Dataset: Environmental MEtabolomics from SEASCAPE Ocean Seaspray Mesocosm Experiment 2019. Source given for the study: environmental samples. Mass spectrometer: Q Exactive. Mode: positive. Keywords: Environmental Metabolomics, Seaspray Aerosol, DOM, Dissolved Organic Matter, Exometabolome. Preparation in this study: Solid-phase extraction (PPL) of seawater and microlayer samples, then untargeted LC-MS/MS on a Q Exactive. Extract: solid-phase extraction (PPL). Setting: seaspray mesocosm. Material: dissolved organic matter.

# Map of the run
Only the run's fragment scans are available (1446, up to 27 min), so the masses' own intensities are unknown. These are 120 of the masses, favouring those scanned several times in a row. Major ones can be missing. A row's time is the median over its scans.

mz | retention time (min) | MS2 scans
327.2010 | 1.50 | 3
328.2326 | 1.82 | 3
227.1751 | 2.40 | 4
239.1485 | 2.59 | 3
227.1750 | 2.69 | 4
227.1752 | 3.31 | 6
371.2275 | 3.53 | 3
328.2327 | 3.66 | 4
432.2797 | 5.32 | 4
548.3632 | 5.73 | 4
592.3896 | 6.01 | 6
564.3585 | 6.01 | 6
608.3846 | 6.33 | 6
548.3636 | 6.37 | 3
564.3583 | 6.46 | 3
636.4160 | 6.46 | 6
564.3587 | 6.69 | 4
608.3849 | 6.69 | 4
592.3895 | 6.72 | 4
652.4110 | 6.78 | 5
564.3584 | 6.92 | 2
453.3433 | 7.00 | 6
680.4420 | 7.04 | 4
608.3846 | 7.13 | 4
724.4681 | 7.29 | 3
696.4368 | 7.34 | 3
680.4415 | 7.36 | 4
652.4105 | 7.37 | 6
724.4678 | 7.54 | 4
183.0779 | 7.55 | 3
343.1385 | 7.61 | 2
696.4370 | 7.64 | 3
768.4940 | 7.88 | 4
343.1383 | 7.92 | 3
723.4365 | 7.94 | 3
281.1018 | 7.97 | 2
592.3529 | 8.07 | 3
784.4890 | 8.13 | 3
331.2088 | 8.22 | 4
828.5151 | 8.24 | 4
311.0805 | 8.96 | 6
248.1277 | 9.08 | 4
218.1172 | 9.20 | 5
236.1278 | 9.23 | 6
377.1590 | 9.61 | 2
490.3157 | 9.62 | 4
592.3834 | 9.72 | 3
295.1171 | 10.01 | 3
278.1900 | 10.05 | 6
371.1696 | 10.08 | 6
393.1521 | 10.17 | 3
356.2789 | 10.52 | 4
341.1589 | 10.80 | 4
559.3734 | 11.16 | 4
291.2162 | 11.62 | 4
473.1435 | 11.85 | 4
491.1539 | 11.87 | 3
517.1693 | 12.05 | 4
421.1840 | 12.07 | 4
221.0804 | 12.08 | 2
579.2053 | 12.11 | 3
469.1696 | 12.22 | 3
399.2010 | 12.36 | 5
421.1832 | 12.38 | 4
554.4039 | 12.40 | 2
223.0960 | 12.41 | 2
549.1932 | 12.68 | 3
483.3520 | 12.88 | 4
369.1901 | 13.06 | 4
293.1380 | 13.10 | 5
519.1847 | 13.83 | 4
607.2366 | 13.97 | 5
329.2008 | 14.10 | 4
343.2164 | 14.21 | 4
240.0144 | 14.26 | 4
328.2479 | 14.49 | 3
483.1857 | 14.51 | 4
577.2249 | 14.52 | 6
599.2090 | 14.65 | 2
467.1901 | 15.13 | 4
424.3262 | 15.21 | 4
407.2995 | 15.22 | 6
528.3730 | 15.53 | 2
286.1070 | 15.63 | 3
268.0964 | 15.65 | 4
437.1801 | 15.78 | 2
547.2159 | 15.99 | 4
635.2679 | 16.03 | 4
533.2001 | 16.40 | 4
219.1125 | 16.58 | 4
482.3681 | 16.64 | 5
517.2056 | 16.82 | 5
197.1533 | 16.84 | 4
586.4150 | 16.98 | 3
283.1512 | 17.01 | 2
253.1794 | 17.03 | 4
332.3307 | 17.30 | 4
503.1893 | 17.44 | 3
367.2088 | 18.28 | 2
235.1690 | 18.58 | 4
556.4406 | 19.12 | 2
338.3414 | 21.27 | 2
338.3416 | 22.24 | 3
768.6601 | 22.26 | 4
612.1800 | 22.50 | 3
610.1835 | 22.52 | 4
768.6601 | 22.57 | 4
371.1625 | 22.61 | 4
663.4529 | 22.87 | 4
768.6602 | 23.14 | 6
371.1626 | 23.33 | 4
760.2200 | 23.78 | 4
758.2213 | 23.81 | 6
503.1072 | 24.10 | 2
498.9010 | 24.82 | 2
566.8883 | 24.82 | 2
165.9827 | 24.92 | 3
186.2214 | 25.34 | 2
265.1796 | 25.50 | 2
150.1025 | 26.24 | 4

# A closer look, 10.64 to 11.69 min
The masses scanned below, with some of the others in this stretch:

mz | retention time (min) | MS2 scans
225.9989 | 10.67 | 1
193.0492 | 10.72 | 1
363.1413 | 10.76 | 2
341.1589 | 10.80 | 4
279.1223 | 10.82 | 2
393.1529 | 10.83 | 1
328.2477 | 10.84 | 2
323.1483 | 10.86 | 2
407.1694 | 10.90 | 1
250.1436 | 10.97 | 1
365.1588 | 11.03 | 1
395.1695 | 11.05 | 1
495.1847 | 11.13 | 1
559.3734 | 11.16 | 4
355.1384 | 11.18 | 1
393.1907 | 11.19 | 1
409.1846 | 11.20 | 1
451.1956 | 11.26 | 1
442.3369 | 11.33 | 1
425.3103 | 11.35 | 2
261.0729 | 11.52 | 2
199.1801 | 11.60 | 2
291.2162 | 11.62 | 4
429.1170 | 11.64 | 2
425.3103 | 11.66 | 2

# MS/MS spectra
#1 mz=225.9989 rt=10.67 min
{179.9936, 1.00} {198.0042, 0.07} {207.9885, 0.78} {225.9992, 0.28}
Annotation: Neutral losses: H2O to 207.9885, CH2O2 to 179.9936. Likely 2-(1,3-benzothiazol-2-ylsulfanyl)acetic acid, O=C(O)CSc1nc2ccccc2s1 (C9H7NO2S2, [M+H]+). Class: Benzothiazoles.
Ranked candidates for C9H7NO2S2 [M+H]+: 2-(1,3-benzothiazol-2-ylsulfanyl)acetic acid, O=C(O)CSc1nc2ccccc2s1 0.79 | other 0.21

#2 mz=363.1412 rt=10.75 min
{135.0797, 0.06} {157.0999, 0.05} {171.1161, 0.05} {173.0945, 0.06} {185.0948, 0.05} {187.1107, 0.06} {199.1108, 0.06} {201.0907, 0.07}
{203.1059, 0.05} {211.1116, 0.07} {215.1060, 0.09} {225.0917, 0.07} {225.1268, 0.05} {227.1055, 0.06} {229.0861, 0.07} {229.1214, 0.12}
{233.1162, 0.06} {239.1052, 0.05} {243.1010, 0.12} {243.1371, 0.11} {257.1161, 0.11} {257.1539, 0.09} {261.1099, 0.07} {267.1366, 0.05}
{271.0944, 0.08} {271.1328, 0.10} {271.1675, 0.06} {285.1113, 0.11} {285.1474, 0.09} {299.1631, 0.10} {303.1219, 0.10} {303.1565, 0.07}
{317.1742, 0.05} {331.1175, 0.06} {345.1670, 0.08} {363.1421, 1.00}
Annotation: Likely formula C17H24O7 ([M+Na]+, ion C17H24NaO7+). Class: Benzene and substituted derivatives. Another ion of the same compound would help confirm this.

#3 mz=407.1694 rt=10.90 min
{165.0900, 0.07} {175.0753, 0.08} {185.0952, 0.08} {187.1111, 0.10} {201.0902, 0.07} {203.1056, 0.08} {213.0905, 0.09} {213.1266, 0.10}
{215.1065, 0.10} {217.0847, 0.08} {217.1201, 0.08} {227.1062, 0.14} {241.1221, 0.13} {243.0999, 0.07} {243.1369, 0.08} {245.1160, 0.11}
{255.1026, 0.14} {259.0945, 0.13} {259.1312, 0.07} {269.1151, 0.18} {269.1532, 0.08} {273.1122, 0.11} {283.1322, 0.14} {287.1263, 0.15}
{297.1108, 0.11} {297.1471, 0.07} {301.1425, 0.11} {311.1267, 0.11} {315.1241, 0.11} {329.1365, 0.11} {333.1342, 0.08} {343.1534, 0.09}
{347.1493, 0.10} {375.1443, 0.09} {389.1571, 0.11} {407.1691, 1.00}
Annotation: Neutral losses: C2H4O2 to 347.1493, CH2O2 + H2O to 343.1534, C6H10O5 to 245.1160, C6H12O6 to 227.1062. Likely formula C21H26O8 ([M+H]+, ion C21H27O8+).
Ranked candidates for C21H26O8 [M+H]+: Ailantinol A, COC(=O)C(C)C1CC(=O)OC2CC3C(C)=CC(=O)C(O)C3(C)C3C(=O)OCC213 0.33 | COC(=O)CC1C(C)C(=O)OC2CC3C(C)=CC(=O)C(O)C3(C)C3C(=O)OCC213 0.08 | other 0.59

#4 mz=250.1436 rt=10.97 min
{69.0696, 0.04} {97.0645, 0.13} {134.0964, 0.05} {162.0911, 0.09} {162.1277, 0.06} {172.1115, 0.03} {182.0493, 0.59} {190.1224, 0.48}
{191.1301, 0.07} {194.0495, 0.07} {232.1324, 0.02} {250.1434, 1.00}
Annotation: Neutral losses: C2H4O2 to 190.1224. The ion is C14H20NO3+.

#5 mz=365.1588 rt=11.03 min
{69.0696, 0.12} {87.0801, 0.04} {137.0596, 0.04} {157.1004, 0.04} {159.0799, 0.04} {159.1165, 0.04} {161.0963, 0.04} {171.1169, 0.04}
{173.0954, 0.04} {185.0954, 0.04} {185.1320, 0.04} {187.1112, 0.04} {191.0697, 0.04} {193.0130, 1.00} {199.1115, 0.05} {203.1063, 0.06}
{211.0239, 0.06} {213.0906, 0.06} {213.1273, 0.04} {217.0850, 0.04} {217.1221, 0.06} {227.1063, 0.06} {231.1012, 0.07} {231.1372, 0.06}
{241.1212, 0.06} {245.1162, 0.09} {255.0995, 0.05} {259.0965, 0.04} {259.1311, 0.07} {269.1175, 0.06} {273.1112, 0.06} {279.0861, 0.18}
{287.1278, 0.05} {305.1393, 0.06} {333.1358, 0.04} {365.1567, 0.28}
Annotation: Likely formula C19H24O7 ([M+H]+, ion C19H25O7+). A better scan would help confirm this.

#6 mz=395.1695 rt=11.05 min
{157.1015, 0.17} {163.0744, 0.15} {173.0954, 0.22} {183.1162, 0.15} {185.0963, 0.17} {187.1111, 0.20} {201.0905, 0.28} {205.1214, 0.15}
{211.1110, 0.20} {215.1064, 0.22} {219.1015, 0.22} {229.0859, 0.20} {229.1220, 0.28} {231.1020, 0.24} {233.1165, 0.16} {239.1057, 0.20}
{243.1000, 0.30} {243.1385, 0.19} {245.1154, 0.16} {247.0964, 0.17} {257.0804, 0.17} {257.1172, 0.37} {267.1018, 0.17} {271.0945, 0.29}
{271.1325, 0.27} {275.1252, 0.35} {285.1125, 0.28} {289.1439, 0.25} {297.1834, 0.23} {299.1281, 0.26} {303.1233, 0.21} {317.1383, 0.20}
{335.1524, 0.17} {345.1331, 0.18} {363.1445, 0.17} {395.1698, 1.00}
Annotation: Likely formula C20H26O8 ([M+H]+, ion C20H27O8+).

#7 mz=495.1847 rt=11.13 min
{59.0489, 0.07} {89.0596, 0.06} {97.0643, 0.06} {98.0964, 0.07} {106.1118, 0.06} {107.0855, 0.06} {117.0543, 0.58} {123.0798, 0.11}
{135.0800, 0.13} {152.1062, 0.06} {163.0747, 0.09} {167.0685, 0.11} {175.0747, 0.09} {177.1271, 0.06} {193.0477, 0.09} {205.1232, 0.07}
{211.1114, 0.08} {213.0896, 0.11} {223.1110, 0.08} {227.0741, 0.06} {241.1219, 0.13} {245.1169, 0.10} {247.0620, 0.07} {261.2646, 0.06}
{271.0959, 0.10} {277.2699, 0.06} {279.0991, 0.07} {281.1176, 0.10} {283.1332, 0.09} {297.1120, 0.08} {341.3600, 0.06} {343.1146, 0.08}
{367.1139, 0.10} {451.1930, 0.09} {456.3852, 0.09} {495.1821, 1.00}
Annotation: Fragments with one fitting formula: 135.0800 C9H11O+, 123.0798 C8H11O+, 117.0543 C5H9O3+, 98.0964 C6H12N+, 59.0489 C3H7O+.

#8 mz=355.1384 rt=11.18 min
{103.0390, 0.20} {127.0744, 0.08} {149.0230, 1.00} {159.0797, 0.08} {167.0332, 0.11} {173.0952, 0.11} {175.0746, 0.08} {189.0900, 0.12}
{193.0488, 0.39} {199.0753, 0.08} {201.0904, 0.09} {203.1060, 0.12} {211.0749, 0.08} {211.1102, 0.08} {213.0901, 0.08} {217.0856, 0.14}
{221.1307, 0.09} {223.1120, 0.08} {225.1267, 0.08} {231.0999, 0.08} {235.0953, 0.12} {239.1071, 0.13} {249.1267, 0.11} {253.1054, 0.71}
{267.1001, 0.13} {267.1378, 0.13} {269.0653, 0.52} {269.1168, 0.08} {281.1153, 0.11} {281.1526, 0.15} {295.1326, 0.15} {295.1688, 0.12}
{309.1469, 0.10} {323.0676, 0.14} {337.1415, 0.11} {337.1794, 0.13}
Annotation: Likely formula C17H22O8 ([M+H]+, ion C17H23O8+). Class: Benzene and substituted derivatives. A better scan would help confirm this.

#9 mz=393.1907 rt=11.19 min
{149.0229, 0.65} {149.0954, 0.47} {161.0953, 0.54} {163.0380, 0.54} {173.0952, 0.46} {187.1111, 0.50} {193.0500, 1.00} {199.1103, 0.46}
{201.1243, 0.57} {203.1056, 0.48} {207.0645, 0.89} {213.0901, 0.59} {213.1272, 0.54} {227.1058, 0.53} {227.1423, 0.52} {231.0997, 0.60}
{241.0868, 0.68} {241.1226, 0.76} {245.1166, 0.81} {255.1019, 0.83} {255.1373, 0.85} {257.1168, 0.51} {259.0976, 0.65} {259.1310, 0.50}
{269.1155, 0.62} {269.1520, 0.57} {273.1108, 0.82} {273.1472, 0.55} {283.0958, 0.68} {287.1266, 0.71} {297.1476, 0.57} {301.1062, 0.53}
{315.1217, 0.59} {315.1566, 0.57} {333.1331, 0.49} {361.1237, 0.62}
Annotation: Neutral losses: C6H12O6 to 213.1272. Likely formula C21H28O7 ([M+H]+, ion C21H29O7+).
Ranked candidates for C21H28O7 [M+H]+: C=C1C(=O)OC2C=C(CO)CCC=C(C=O)C(OC)C(OC(=O)C(C)CC)C12 0.19 | other 0.81

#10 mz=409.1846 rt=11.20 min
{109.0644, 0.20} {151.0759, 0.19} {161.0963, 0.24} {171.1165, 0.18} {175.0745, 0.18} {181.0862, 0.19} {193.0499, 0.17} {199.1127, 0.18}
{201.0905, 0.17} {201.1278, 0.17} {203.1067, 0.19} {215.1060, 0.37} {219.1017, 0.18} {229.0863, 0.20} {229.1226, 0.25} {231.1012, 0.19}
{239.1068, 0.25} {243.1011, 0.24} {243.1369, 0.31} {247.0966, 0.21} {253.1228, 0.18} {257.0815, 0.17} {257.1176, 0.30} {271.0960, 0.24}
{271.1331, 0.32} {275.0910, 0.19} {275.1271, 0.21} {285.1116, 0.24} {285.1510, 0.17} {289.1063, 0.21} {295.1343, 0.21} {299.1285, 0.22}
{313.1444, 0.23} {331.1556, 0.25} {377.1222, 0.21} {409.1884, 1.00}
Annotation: Assigned product ions: 271.1331 C17H19O3+, 215.1060 C14H15O2+. Best ion formula, uncertain: C21H29O8+.

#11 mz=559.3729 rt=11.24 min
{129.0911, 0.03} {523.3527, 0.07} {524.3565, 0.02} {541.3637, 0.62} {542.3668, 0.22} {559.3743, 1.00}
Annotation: Neutral losses: 2 H2O to 523.3527. Assigned ions: 541.3637 C32H49N2O5+, 523.3527 C32H47N2O4+. Best ion formula, uncertain: C32H51N2O6+.
Ranked candidates for C32H50N2O6 [M+H]+: CC1CC(C)CC(C)C(O)C(C#N)=CC=CCC(C2CCCC2C(=O)N2CCOCC2)OC(=O)CC(O)C(C)C1 0.12 | CC1(C)CC(C(CC(=O)O)NC(=O)CON=C2C=C3CCC4C(CCC5(C)C4CCC5(C)O)C3(C)CC2)CCO1 0.04 | other 0.84

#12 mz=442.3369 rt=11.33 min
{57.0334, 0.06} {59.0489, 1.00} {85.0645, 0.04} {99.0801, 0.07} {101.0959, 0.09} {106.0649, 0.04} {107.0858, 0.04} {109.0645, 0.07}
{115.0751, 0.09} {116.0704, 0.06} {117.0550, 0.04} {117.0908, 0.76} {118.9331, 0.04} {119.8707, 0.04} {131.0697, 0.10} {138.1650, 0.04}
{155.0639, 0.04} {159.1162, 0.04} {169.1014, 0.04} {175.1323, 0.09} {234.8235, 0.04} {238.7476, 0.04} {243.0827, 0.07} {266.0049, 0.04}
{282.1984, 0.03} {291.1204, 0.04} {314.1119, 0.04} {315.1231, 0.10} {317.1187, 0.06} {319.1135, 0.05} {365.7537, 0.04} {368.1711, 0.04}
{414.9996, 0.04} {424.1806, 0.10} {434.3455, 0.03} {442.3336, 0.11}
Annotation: Assigned ions: 131.0697 C6H11O3+, 117.0908 C6H13O2+, 115.0751 C6H11O2+, 59.0489 C3H7O+. Likely PPG (7), CC(O)COC(C)COC(C)COC(C)COC(C)COC(C)COC(C)CO (C21H44O8, [M+NH4]+). Class: Organooxygen compounds.
Ranked candidates for C21H44O8 [M+NH4]+: PPG (7), CC(O)COC(C)COC(C)COC(C)COC(C)COC(C)COC(C)CO 0.82 | other 0.18

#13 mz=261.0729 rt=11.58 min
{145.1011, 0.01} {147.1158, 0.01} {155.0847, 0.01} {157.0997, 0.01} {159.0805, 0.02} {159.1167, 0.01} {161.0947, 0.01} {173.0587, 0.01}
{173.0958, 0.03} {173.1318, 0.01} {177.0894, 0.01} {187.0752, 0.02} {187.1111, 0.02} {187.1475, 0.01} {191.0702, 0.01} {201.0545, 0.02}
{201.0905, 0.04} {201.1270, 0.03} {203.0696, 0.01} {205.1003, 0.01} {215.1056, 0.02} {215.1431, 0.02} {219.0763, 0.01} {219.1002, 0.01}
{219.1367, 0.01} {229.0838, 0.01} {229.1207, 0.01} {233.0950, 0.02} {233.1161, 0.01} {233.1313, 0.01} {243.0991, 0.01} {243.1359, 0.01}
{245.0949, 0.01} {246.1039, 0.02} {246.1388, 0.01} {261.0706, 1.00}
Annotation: Unassigned.

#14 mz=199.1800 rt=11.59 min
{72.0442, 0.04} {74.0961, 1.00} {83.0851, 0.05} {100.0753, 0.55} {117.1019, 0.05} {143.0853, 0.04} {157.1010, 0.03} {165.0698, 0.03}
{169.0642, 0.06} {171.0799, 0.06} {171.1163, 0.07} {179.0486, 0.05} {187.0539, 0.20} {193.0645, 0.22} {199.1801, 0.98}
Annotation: Likely formula C11H22N2O ([M+H]+, ion C11H23N2O+). Class: Organic carbonic acids and derivatives. A better scan would help confirm this.
Ranked candidates for C11H22N2O [M+H]+: 3-cyclohexyl-1,1-diethylurea, CCN(CC)C(=O)NC1CCCCC1 0.41 | other 0.59

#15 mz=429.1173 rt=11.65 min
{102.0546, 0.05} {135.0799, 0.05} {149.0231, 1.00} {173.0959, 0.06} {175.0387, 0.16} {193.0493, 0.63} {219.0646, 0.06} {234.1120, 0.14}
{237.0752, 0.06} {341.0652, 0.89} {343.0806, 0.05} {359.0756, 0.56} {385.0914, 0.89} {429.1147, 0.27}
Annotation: Likely formula C22H20O9 ([M+H]+, ion C22H21O9+). Class: Carboxylic acids and derivatives.
Ranked candidates for C22H20O9 [M+H]+: O=C1OCCOCCOC(=O)c2cccc(c2)C(=O)OCCOC(=O)c2cccc1c2 0.27 | O=C1OCCOCCOC(=O)c2ccc(cc2)C(=O)OCCOC(=O)c2ccc1cc2 0.27 | other 0.46

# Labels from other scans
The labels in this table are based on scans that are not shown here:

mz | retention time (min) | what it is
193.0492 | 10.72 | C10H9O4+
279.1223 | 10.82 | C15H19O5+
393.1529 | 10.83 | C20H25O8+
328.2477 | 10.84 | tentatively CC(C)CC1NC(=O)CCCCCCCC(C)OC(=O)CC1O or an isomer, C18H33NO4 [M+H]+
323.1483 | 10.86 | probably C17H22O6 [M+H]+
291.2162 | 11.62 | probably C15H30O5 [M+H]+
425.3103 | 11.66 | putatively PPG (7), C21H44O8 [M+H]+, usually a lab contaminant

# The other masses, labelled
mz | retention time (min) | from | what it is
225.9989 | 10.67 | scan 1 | likely 2-(1,3-benzothiazol-2-ylsulfanyl)acetic acid, C9H7NO2S2 [M+H]+, usually a lab contaminant
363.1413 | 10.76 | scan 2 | probably C17H24O7 [M+Na]+
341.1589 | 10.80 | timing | probably [M+H]+ of the molecule that gives 363.1413 (C17H24O7)
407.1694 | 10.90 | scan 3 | probably C21H26O8 [M+H]+
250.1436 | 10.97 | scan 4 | C14H20NO3+
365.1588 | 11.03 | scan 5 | probably C19H24O7 [M+H]+
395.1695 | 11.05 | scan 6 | probably C20H26O8 [M+H]+
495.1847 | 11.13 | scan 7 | unassigned
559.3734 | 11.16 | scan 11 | tentatively C32H51N2O6+
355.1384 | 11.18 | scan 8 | probably C17H22O8 [M+H]+
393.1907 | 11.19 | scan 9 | probably C21H28O7 [M+H]+
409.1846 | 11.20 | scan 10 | tentatively C21H29O8+
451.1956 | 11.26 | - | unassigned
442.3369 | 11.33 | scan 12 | likely PPG (7), C21H44O8 [M+NH4]+, usually a lab contaminant
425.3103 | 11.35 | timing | probably [M+H]+ of the molecule that gives 442.3369 (likely PPG (7)), usually a lab contaminant
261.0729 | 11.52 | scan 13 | unassigned
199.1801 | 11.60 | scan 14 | probably C11H22N2O [M+H]+
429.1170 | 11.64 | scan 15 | probably C22H20O9 [M+H]+

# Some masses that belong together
- At 10.76 min, 2 masses probably come from one molecule, C17H24O7: 363.1413 [M+Na]+ and 341.1589 [M+H]+.
- At 11.33 min, 2 masses probably come from one molecule, likely PPG (7) (C21H44O8), usually a lab contaminant: 442.3369 [M+NH4]+ and 425.3103 [M+H]+.